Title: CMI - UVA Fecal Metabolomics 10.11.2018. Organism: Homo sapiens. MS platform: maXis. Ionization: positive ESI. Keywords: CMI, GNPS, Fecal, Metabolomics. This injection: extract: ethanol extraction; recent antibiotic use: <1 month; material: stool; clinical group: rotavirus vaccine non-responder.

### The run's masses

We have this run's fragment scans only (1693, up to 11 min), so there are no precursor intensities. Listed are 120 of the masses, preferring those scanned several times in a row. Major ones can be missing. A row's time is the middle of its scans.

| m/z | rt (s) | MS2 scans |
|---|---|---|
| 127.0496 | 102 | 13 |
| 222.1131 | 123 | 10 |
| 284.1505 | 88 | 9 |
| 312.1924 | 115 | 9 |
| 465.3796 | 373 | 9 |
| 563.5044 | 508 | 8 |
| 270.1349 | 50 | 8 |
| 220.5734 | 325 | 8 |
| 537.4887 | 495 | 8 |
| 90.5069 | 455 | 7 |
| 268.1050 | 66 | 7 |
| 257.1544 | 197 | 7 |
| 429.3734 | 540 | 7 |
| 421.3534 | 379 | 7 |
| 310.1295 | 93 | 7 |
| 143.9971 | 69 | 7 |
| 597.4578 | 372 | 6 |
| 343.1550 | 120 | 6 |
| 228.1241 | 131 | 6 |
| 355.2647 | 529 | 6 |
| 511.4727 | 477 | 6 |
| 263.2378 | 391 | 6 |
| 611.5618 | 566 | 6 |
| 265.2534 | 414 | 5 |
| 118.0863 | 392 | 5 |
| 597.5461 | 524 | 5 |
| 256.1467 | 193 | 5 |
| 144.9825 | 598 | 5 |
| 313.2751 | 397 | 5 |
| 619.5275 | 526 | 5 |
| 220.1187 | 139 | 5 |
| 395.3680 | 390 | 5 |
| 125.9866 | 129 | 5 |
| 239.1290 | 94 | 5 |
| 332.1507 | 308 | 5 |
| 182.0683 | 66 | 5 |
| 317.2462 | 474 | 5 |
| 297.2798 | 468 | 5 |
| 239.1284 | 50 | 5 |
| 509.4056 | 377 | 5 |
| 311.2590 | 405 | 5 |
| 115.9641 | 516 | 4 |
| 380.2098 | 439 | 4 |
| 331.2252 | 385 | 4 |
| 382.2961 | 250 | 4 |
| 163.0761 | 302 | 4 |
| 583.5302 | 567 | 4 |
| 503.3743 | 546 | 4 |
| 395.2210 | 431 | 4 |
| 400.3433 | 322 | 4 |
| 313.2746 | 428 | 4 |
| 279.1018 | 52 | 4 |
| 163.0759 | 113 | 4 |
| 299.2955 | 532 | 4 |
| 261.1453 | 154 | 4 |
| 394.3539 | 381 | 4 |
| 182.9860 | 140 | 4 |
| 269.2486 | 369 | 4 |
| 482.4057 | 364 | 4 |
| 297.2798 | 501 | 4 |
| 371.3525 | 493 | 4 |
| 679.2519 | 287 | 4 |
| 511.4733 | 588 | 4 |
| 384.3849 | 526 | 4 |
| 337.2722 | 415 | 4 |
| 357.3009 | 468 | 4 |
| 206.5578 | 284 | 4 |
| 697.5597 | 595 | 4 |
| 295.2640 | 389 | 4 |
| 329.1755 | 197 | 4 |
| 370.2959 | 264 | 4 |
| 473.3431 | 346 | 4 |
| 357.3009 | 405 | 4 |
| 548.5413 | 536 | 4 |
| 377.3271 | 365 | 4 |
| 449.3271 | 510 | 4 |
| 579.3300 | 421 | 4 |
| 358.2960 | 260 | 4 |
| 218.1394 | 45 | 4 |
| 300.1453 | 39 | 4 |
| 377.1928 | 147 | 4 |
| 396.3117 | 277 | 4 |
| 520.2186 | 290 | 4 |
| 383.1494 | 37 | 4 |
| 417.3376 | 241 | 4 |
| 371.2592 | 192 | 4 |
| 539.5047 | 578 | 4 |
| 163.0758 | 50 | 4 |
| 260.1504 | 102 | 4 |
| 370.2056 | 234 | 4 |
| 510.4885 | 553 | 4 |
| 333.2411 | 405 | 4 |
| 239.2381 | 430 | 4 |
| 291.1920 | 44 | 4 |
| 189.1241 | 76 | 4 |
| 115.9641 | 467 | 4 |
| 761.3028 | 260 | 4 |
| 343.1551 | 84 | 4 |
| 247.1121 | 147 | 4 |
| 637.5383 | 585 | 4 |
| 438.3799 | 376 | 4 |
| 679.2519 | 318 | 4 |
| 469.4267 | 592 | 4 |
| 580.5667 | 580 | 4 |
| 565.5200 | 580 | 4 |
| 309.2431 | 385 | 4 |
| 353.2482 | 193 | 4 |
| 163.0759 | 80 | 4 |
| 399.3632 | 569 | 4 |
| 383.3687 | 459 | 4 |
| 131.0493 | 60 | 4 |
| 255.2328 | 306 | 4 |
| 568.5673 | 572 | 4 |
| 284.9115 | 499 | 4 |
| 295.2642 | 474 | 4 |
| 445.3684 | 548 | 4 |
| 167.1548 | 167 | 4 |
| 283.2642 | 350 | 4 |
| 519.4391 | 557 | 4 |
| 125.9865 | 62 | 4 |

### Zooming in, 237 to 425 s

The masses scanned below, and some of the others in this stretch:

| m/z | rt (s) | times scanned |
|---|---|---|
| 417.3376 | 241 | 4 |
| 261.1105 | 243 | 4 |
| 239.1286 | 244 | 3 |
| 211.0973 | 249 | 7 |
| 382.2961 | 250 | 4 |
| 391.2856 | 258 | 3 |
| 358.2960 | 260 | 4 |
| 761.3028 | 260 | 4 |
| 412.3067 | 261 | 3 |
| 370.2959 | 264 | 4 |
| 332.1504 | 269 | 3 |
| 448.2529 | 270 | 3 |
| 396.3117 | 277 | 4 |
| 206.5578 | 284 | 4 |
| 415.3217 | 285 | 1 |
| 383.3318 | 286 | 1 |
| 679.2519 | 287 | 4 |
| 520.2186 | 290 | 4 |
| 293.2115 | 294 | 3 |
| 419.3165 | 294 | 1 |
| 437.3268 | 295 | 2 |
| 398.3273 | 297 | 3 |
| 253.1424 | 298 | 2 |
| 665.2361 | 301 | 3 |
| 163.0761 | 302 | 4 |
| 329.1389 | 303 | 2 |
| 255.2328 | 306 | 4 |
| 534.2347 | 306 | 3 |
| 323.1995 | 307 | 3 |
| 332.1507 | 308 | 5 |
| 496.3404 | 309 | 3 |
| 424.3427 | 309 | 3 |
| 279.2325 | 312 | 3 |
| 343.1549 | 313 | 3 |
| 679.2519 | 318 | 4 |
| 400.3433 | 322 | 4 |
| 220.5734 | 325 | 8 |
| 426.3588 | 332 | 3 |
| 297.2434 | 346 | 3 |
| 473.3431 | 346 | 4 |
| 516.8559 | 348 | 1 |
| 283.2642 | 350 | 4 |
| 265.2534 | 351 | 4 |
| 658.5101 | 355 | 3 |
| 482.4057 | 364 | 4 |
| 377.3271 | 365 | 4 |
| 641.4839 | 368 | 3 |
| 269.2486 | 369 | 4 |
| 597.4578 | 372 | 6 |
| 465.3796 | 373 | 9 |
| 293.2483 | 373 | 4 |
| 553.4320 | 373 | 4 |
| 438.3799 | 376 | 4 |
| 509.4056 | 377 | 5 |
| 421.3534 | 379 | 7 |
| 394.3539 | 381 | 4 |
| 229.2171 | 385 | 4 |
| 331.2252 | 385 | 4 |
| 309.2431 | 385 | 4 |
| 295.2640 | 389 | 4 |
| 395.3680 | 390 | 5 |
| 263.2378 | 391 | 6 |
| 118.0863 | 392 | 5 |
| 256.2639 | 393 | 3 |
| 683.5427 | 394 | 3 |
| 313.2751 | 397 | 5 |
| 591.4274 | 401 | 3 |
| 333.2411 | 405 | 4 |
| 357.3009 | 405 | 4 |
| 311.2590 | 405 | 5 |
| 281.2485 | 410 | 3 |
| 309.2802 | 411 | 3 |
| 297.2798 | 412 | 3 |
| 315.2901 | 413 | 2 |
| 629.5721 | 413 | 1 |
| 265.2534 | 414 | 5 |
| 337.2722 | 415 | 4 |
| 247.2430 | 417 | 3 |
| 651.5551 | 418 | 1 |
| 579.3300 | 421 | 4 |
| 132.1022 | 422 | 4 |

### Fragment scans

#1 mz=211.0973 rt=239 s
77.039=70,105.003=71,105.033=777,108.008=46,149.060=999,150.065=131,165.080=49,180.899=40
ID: C11H15O4+; most likely C11H14O4 as [M+H]+. No structure assigned. This scan alone may not settle the call. Confidence 0.75.
Peak assignments: 77.039 = C6H5+ (loss of C5H10O4) | 105.033 = C7H5O+ (loss of C4H10O3) | 149.060 = C9H9O2+ (loss of C2H6O2)
Possible structures for C11H14O4 [M+H]+ (probability): 2-(2-Hydroxyethoxy)ethyl benzoate, O=C(OCCOCCO)c1ccccc1, p=28% | none of these, p=72%

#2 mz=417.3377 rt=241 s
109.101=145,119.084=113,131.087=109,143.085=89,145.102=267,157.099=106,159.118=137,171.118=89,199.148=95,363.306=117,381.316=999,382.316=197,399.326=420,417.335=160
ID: C27H45O3+; most likely C27H48O5 as [M+H-2H2O]+. No structure assigned. Confidence 0.86. Likely class: Steroids and steroid derivatives.
Peak assignments: 109.101 = C8H13+ | 145.102 = C11H13+ | 159.118 = C12H15+ | 199.148 = C15H19+ | 363.306 = C27H39+ (loss of 3 H2O) | 381.316 = C27H41O+ (loss of 2 H2O) | 399.326 = C27H43O2+ (loss of H2O) | 417.335 = C27H45O3+ (precursor)
Possible structures for C27H48O5 [M+H-2H2O]+ (probability): CC(CO)CC(O)CC(C)C1CCC2C3C(O)CC4CC(O)CCC4(C)C3CC(O)C12C, p=6% | Latimerol, CC(CCCC(CO)CO)C1CCC2C3C(O)CC4CC(O)CCC4(C)C3CC(O)C12C, p=5% | 5beta-Bufol, CC(CCCC(C)(O)CO)C1CCC2C3C(O)CC4CC(O)CCC4(C)C3CC(O)C12C, p=4% | none of these, p=85%

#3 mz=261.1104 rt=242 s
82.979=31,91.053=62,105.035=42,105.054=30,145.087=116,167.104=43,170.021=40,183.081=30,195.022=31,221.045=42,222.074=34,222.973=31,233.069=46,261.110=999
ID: Ion formula probably C13H18NaO4+.

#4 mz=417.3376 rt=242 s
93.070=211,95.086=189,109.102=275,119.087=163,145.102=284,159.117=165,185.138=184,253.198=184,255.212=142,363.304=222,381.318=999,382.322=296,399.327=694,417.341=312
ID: C27H45O3+; most likely C27H48O5 as [M+H-2H2O]+. No structure assigned. Confidence 0.85.
Peak assignments: 93.070 = C7H9+ | 95.086 = C7H11+ | 109.102 = C8H13+ | 145.102 = C11H13+ | 159.117 = C12H15+ | 255.212 = C19H27+ (loss of C8H18O3) | 363.304 = C27H39+ (loss of 3 H2O) | 399.327 = C27H43O2+ (loss of H2O) | 417.341 = C27H45O3+ (precursor)
Possible structures for C27H48O5 [M+H-2H2O]+ (probability): CC(CO)CC(O)CC(C)C1CCC2C3C(O)CC4CC(O)CCC4(C)C3CC(O)C12C, p=6% | Latimerol, CC(CCCC(CO)CO)C1CCC2C3C(O)CC4CC(O)CCC4(C)C3CC(O)C12C, p=5% | 5beta-Bufol, CC(CCCC(C)(O)CO)C1CCC2C3C(O)CC4CC(O)CCC4(C)C3CC(O)C12C, p=4% | none of these, p=85%

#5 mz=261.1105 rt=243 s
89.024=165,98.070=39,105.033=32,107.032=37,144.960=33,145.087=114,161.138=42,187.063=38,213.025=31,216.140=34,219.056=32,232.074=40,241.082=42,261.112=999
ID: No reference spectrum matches. Formula: undetermined. Low-mass fragments fit 145.087 C7H13O3+, 89.024 C3H5O3+.

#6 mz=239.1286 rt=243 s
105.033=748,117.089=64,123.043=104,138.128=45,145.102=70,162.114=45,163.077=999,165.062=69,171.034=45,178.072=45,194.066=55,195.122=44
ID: C13H19O4+; most likely C13H18O4 as [M+H]+. No structure assigned. Confidence 0.93. Likely class: Benzene and substituted derivatives. This scan alone may not settle the call.
Peak assignments: 105.033 = C7H5O+ (loss of C6H14O3) | 145.102 = C11H13+ (loss of C2H6O4) | 163.077 = C10H11O2+ (loss of C3H8O2)

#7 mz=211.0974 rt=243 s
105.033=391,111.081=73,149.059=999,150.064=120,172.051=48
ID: [M+H]+ of C11H14O4, probably 2-(2-Hydroxyethoxy)ethyl benzoate, O=C(OCCOCCO)c1ccccc1. Confidence 0.77. Likely class: Benzene and substituted derivatives. This scan alone may not settle the call.
Peak assignments: 105.033 = C7H5O+ benzoyl | 111.081 = C7H11O+ (loss of C4H4O3) | 149.059 = C9H9O2+ (piece *CCOC(=O)c1ccccc1)
Possible structures for C11H14O4 [M+H]+ (probability): 2-(2-Hydroxyethoxy)ethyl benzoate, O=C(OCCOCCO)c1ccccc1, p=77% | none of these, p=23%

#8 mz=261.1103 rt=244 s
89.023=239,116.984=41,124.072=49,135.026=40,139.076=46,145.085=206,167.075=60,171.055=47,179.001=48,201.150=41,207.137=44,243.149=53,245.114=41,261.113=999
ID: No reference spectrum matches. Formula: undetermined. Low-mass fragments fit 139.076 C8H11O2+, 89.023 C3H5O3+.

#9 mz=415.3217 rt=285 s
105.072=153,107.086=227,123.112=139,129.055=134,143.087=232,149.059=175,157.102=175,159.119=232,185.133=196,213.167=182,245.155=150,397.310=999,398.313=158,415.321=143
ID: The ion is C27H43O3+. Confidence 1.00. Likely class: Steroids and steroid derivatives.
Peak assignments: 107.086 = C8H11+ | 129.055 = C6H9O3+ | 143.087 = C11H11+ | 157.102 = C12H13+ | 185.133 = C14H17+ | 245.155 = C16H21O2+ (loss of C11H22O) | 397.310 = C27H41O2+ (loss of H2O) | 415.321 = C27H43O3+ (precursor)

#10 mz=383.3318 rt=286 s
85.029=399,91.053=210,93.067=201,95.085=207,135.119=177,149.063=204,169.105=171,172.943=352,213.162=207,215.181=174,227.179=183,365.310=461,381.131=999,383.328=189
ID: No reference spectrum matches. Formula: undetermined. Low-mass fragments fit 95.085 C7H11+, 85.029 C4H5O2+.

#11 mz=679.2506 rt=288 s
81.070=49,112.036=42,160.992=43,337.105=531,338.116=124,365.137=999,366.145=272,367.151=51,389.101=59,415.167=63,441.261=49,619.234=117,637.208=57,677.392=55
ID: Best formula C36H33F2N8O2P as [M+H]+; not identified further.
Peak assignments: 160.992 = C4H3FN2O2P+ | 637.208 = C33H28F2N8O2P+ (loss of C3H6)

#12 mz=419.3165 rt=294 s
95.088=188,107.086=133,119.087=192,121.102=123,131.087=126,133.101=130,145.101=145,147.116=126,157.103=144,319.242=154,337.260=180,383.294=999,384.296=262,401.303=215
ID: The ion is C26H43O4+. Confidence 1.00. Likely class: Steroids and steroid derivatives.
Peak assignments: 107.086 = C8H11+ | 121.102 = C9H13+ | 133.101 = C10H13+ | 145.101 = C11H13+ | 147.116 = C11H15+ | 319.242 = C24H31+ | 383.294 = C26H39O2+ (loss of 2 H2O)

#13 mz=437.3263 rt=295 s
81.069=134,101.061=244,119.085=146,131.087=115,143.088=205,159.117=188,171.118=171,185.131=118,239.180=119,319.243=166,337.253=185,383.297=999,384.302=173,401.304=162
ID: The ion is C26H45O5+. Confidence 0.96. Likely class: Steroids and steroid derivatives.
Peak assignments: 119.085 = C9H11+ | 159.117 = C12H15+ | 171.118 = C13H15+ | 239.180 = C18H23+ | 319.243 = C24H31+ | 337.253 = C24H33O+ | 383.297 = C26H39O2+ (loss of 3 H2O) | 401.304 = C26H41O3+ (loss of 2 H2O)
Possible structures for C26H44O5 [M+H]+ (probability): CCOC(=O)CCC(C)C1CCC2C3C(O)CC4CC(O)CCC4(C)C3CC(O)C12C, p=14% | CCC1C(O)C2C(CC(O)C3(C)C(C(C)CCC(=O)O)CCC23)C2(C)CCC(O)CC12, p=13% | CCC1C(O)C2C3CCC(C(C)CCC(=O)O)C3(C)CC(O)C2C2(C)CCC(O)CC12, p=9% | CC(CC(C)C1CCC2C3C(O)C(C)C4CC(O)CCC4(C)C3CC(O)C12C)C(=O)O, p=6% | CCC1(O)CC2CC(O)CCC2(C)C2CC(O)C3(C)C(C(C)CCC(=O)O)CCC3C21, p=4% | none of these, p=54%

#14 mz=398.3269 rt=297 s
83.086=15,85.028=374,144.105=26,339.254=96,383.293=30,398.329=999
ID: [M]+ of C23H44NO4. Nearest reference: CAR 16:1; the fit is partial. Belongs to acylcarnitine.
Peak assignments: 83.086 = C6H11+ | 85.028 = C4H5O2+ | 339.254 = C20H35O4+ (loss of C3H9N) | 398.329 = C23H44NO4+ (precursor)

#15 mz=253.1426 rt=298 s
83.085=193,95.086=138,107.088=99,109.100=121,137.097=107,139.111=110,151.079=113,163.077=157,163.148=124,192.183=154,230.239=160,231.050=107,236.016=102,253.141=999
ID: Ion formula probably C12H22NaO4+. This scan alone may not settle the call.

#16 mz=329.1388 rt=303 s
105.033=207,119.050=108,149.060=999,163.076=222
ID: C19H21O5+; most likely C19H20O5 as [M+H]+. No structure assigned. Confidence 0.95.
Peak assignments: 105.033 = C7H5O+ | 119.050 = C8H7O+ | 149.060 = C9H9O2+ (loss of C10H12O3) | 163.076 = C10H11O2+ (loss of C9H10O3)

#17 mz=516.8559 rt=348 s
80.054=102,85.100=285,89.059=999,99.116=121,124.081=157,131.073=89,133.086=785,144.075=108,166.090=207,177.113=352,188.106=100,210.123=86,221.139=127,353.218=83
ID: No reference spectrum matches. Formula: undetermined. Low-mass fragments fit 89.059 C4H9O2+. Possible markers: 89.059 (polyethylene glycol unit).

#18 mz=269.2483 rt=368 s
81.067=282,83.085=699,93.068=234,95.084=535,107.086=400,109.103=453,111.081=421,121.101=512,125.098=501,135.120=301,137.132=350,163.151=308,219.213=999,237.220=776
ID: The ion is C17H33O2+. This scan alone may not settle the call.

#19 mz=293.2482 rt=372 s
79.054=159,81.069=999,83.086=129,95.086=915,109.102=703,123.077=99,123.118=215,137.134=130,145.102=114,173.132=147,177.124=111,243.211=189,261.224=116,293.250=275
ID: C19H33O2+; most likely C19H32O2 as [M+H]+. No structure assigned. Confidence 0.91. Likely class: Fatty Acyls.
Peak assignments: 79.054 = C6H7+ | 81.069 = C6H9+ | 83.086 = C6H11+ | 95.086 = C7H11+ (loss of C12H22O2) | 109.102 = C8H13+ (loss of C11H20O2) | 123.118 = C9H15+ (loss of C10H18O2) | 137.134 = C10H17+ (loss of C9H16O2) | 145.102 = C11H13+ | 243.211 = C18H27+ | 293.250 = C19H33O2+ (precursor)

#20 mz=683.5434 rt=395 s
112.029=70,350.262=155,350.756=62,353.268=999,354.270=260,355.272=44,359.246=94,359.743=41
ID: The ion is C38H76NaO8+. Confidence 0.99.

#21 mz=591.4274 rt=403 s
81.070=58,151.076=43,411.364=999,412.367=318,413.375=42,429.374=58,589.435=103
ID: C35H59O7+; most likely C35H58O7 as [M+H]+. No structure assigned. Confidence 0.92.
Peak assignments: 81.070 = C6H9+ | 151.076 = C9H11O2+ | 411.364 = C29H47O+ (loss of C6H12O6) | 429.374 = C29H49O2+ (loss of C6H10O5)
Possible structures for C35H58O7 [M+H]+ (probability): CCC(CCC(C)C1CCC2C3C(=O)C=C4CC(OC5OC(CO)C(O)C(O)C5O)CCC4(C)C3CCC12C)C(C)C, p=47% | none of these, p=53%

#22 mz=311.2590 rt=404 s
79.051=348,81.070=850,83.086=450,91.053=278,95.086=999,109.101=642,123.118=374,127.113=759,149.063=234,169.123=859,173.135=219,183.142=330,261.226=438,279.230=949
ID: The ion is C19H35O3+. Confidence 0.99.
Peak assignments: 81.070 = C6H9+ | 83.086 = C6H11+ | 95.086 = C7H11+ | 109.101 = C8H13+ | 123.118 = C9H15+ (loss of C10H20O3) | 127.113 = C8H15O+ (loss of C11H20O2) | 169.123 = C10H17O2+ (loss of C9H18O)

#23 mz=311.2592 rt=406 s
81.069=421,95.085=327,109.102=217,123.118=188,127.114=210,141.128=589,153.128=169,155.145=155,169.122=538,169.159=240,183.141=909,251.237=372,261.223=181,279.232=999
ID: The ion is C19H35O3+. Confidence 1.00.
Peak assignments: 109.102 = C8H13+ | 141.128 = C9H17O+ (loss of C10H18O2) | 153.128 = C10H17O+ (loss of C9H18O2) | 169.122 = C10H17O2+ (loss of C9H18O) | 169.159 = C11H21O+ (loss of C8H14O2) | 251.237 = C17H31O+ (loss of C2H4O2) | 261.223 = C18H29O+ | 279.232 = C18H31O2+ (loss of CH4O)

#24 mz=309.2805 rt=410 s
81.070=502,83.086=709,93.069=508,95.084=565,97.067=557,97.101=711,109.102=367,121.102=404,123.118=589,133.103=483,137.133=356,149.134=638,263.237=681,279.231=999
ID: The ion is C20H37O2+. Confidence 1.00.
Peak assignments: 81.070 = C6H9+ | 83.086 = C6H11+ | 97.101 = C7H13+ | 109.102 = C8H13+ | 121.102 = C9H13+ (loss of C11H24O2) | 123.118 = C9H15+ (loss of C11H22O2) | 137.133 = C10H17+ (loss of C10H20O2) | 263.237 = C18H31O+ (loss of C2H6O) | 279.231 = C18H31O2+ (loss of C2H6)

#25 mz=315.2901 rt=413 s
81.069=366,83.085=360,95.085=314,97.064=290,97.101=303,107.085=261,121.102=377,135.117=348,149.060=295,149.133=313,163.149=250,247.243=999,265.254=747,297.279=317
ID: C19H39O3+; most likely C19H38O3 as [M+H]+. No structure assigned. Confidence 0.96. Likely class: Fatty Acyls.
Peak assignments: 81.069 = C6H9+ | 83.085 = C6H11+ | 95.085 = C7H11+ | 97.064 = C6H9O+ | 97.101 = C7H13+ | 107.085 = C8H11+ | 121.102 = C9H13+ | 135.117 = C10H15+ | 149.133 = C11H17+ | 163.149 = C12H19+ | 247.243 = C18H31+ | 265.254 = C18H33O+ | 297.279 = C19H37O2+ (loss of H2O)

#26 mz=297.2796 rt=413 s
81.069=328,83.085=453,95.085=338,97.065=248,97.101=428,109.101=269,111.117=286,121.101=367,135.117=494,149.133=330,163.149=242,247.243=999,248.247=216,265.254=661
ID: Appears at about the same time as scan 25, and the two masses fit one molecule, C19H38O3, as [M+H]+ there and [M+H-H2O]+ here. The ion is then C19H37O2+.
Peak assignments: 81.069 = C6H9+ | 83.085 = C6H11+ | 95.085 = C7H11+ | 97.065 = C6H9O+ | 97.101 = C7H13+ | 109.101 = C8H13+ (loss of C11H24O2) | 111.117 = C8H15+ (loss of C11H22O2) | 121.101 = C9H13+ | 135.117 = C10H15+ | 149.133 = C11H17+ | 163.149 = C12H19+ | 247.243 = C18H31+ | 265.254 = C18H33O+ (loss of CH4O)

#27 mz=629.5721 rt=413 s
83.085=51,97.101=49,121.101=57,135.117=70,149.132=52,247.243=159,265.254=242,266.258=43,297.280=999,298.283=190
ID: The ion is C38H77O6+. Confidence 0.99.
Peak assignments: 83.085 = C6H11+ | 97.101 = C7H13+ | 121.101 = C9H13+ | 135.117 = C10H15+ | 149.132 = C11H17+ | 247.243 = C18H31+ | 265.254 = C18H33O+ | 297.280 = C19H37O2+

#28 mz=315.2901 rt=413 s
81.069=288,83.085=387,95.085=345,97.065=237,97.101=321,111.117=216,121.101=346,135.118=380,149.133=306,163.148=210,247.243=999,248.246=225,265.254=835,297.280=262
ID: C19H39O3+; most likely C19H38O3 as [M+H]+. No structure assigned. Confidence 0.96. Likely class: Fatty Acyls.
Peak assignments: 81.069 = C6H9+ | 83.085 = C6H11+ | 95.085 = C7H11+ | 97.065 = C6H9O+ | 97.101 = C7H13+ | 111.117 = C8H15+ | 121.101 = C9H13+ | 135.118 = C10H15+ | 149.133 = C11H17+ | 163.148 = C12H19+ | 247.243 = C18H31+ | 297.280 = C19H37O2+ (loss of H2O)

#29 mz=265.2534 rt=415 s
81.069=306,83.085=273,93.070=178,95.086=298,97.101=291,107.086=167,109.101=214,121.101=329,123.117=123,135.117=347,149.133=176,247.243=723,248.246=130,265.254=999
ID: The ion is C18H33O+. Confidence 1.00. Likely class: Fatty Acyls.
Peak assignments: 81.069 = C6H9+ (loss of C12H24O) | 83.085 = C6H11+ (loss of C12H22O) | 93.070 = C7H9+ (loss of C11H24O) | 95.086 = C7H11+ (loss of C11H22O) | 97.101 = C7H13+ (loss of C11H20O) | 107.086 = C8H11+ (loss of C10H22O) | 109.101 = C8H13+ (loss of C10H20O) | 121.101 = C9H13+ (loss of C9H20O) | 123.117 = C9H15+ (loss of C9H18O) | 135.117 = C10H15+ (loss of C8H18O) | 149.133 = C11H17+ (loss of C7H16O) | 247.243 = C18H31+ (loss of H2O) | 265.254 = C18H33O+ (precursor)

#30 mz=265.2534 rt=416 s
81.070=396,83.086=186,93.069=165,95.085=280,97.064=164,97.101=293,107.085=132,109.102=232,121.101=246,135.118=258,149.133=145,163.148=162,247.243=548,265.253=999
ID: The ion is C18H33O+. Confidence 1.00. Likely class: Fatty Acyls.
Peak assignments: 81.070 = C6H9+ (loss of C12H24O) | 83.086 = C6H11+ (loss of C12H22O) | 93.069 = C7H9+ (loss of C11H24O) | 95.085 = C7H11+ (loss of C11H22O) | 97.064 = C6H9O+ (loss of C12H24) | 97.101 = C7H13+ (loss of C11H20O) | 107.085 = C8H11+ (loss of C10H22O) | 109.102 = C8H13+ (loss of C10H20O) | 121.101 = C9H13+ (loss of C9H20O) | 135.118 = C10H15+ (loss of C8H18O) | 149.133 = C11H17+ (loss of C7H16O) | 163.148 = C12H19+ (loss of C6H14O) | 247.243 = C18H31+ (loss of H2O) | 265.253 = C18H33O+ (precursor)

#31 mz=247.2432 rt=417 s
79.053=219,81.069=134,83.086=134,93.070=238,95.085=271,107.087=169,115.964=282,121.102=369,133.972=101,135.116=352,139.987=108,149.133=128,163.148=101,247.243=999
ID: The ion is C18H31+. Confidence 0.96.
Peak assignments: 81.069 = C6H9+ (loss of C12H22) | 83.086 = C6H11+ (loss of C12H20) | 93.070 = C7H9+ (loss of C11H22) | 95.085 = C7H11+ (loss of C11H20) | 107.087 = C8H11+ (loss of C10H20) | 121.102 = C9H13+ (loss of C9H18) | 135.116 = C10H15+ (loss of C8H16) | 149.133 = C11H17+ (loss of C7H14) | 163.148 = C12H19+ (loss of C6H12) | 247.243 = C18H31+ (precursor)

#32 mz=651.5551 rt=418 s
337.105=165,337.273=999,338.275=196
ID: Appears at about the same time as scan 25, and together they fit one molecule, C19H38O3, as [M+H]+ there and [2M+Na]+ here. So this ion is probably C38H76NaO6+.

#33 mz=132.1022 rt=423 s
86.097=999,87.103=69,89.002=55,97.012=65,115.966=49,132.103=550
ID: C6H14NO2+; most likely C6H13NO2 as [M+H]+. No structure assigned. Confidence 0.97. Likely class: Carboxylic acids and derivatives.
Peak assignments: 86.097 = C5H12N+ (loss of CH2O2) | 132.103 = C6H14NO2+ (precursor)
Possible structures for C6H13NO2 [M+H]+ (probability): Leucine, CC(C)CC(N)C(=O)O, p=13% | Isoleucine, CCC(C)C(N)C(=O)O, p=6% | Norleucine, CCCCC(N)C(=O)O, p=4% | none of these, p=77%

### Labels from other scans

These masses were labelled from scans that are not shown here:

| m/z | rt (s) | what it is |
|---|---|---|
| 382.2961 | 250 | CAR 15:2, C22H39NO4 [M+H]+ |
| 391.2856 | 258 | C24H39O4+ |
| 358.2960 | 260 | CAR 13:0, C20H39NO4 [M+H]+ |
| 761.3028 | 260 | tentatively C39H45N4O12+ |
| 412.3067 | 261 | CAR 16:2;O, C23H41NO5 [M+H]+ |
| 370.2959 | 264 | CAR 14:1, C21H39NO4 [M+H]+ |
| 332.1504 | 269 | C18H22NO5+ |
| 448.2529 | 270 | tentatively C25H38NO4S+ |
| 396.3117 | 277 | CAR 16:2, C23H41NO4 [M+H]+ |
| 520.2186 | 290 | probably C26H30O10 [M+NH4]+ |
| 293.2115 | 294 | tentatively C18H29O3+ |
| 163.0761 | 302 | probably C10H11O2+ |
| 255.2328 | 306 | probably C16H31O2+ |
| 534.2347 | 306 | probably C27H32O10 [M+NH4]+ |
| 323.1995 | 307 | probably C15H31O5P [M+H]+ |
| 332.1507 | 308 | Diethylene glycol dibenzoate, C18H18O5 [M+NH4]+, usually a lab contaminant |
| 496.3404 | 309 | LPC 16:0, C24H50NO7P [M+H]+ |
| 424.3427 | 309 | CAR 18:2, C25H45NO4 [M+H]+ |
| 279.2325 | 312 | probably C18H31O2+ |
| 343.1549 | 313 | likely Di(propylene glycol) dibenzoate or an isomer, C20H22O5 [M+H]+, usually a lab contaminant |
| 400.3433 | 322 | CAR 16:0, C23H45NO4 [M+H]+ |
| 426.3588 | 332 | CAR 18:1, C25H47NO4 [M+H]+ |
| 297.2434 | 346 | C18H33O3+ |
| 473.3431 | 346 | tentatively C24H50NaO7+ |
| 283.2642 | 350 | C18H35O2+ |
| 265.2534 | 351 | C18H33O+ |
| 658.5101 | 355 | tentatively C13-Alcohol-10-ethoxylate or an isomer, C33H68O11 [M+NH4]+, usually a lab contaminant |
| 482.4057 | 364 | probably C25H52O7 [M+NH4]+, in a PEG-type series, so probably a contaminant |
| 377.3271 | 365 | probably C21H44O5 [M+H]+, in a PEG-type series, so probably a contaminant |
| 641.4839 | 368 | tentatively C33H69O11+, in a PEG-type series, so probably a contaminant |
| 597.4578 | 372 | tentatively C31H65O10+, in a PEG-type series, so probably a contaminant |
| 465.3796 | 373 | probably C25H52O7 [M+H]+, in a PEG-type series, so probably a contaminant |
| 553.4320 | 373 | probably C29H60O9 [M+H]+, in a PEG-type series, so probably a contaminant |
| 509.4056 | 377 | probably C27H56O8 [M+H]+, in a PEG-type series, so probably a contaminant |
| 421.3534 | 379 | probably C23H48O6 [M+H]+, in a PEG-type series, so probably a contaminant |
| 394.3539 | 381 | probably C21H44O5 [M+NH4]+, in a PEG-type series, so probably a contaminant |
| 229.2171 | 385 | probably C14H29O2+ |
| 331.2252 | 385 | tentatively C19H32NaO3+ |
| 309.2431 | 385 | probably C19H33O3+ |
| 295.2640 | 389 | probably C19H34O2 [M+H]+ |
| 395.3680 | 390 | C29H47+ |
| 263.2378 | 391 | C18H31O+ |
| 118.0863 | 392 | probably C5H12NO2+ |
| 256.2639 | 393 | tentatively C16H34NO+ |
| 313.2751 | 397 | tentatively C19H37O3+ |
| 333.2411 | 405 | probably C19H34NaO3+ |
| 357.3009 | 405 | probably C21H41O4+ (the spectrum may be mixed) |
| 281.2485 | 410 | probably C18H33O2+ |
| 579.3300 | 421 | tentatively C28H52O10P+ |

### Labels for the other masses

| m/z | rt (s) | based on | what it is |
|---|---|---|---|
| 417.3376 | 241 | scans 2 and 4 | probably C27H48O5 [M+H-2H2O]+ |
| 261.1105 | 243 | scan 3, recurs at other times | tentatively C13H18NaO4+ (perhaps background, or a peak's tail) |
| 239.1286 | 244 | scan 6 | probably C13H18O4 [M+H]+ |
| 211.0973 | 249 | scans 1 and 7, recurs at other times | likely 2-(2-Hydroxyethoxy)ethyl benzoate, C11H14O4 [M+H]+, usually a lab contaminant (perhaps background, or a peak's tail) |
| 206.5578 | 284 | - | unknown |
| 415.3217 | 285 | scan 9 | C27H43O3+ |
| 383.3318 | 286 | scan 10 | unknown |
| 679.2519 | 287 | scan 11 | probably C36H33F2N8O2P [M+H]+ |
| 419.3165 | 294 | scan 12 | C26H43O4+ |
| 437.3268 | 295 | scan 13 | C26H45O5+ |
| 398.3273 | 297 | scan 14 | tentatively CAR 16:1 or an isomer, C23H44NO4 [M]+ |
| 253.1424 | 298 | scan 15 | tentatively C12H22NaO4+ |
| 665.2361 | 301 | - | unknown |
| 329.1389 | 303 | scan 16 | probably C19H20O5 [M+H]+ |
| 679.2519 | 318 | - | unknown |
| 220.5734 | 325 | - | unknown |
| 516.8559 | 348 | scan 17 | unknown |
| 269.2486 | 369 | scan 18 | probably C17H33O2+ |
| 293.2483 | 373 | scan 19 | probably C19H32O2 [M+H]+ |
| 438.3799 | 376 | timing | probably [M+NH4]+ of the molecule that gives 421.3534 (C23H48O6), in a PEG-type series, so probably a contaminant |
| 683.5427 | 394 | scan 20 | C38H76NaO8+ |
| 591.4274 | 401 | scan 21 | probably C35H58O7 [M+H]+ |
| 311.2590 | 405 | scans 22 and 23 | C19H35O3+ |
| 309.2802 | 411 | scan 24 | C20H37O2+ |
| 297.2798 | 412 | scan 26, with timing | probably [M+H-H2O]+ of the molecule that gives 315.2901 (C19H38O3) |
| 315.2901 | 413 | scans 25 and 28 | probably C19H38O3 [M+H]+ |
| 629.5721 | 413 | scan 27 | C38H77O6+ |
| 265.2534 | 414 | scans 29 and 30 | C18H33O+ |
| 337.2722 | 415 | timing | probably [M+Na]+ of the molecule that gives 315.2901 (C19H38O3) |
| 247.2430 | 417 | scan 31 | C18H31+ |
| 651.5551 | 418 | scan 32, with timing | probably [2M+Na]+ of the molecule that gives 315.2901 (C19H38O3) |
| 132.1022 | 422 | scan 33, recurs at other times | probably C6H13NO2 [M+H]+ (perhaps background, or a peak's tail) |

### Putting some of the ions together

- At 379 s, 2 masses probably come from one molecule, C23H48O6, in a PEG-type series, so probably a contaminant: 421.3534 [M+H]+ and 438.3799 [M+NH4]+.
- At 413 s, 4 masses probably come from one molecule, C19H38O3: 315.2901 [M+H]+, 337.2722 [M+Na]+, 297.2798 [M+H-H2O]+ and 651.5551 [2M+Na]+.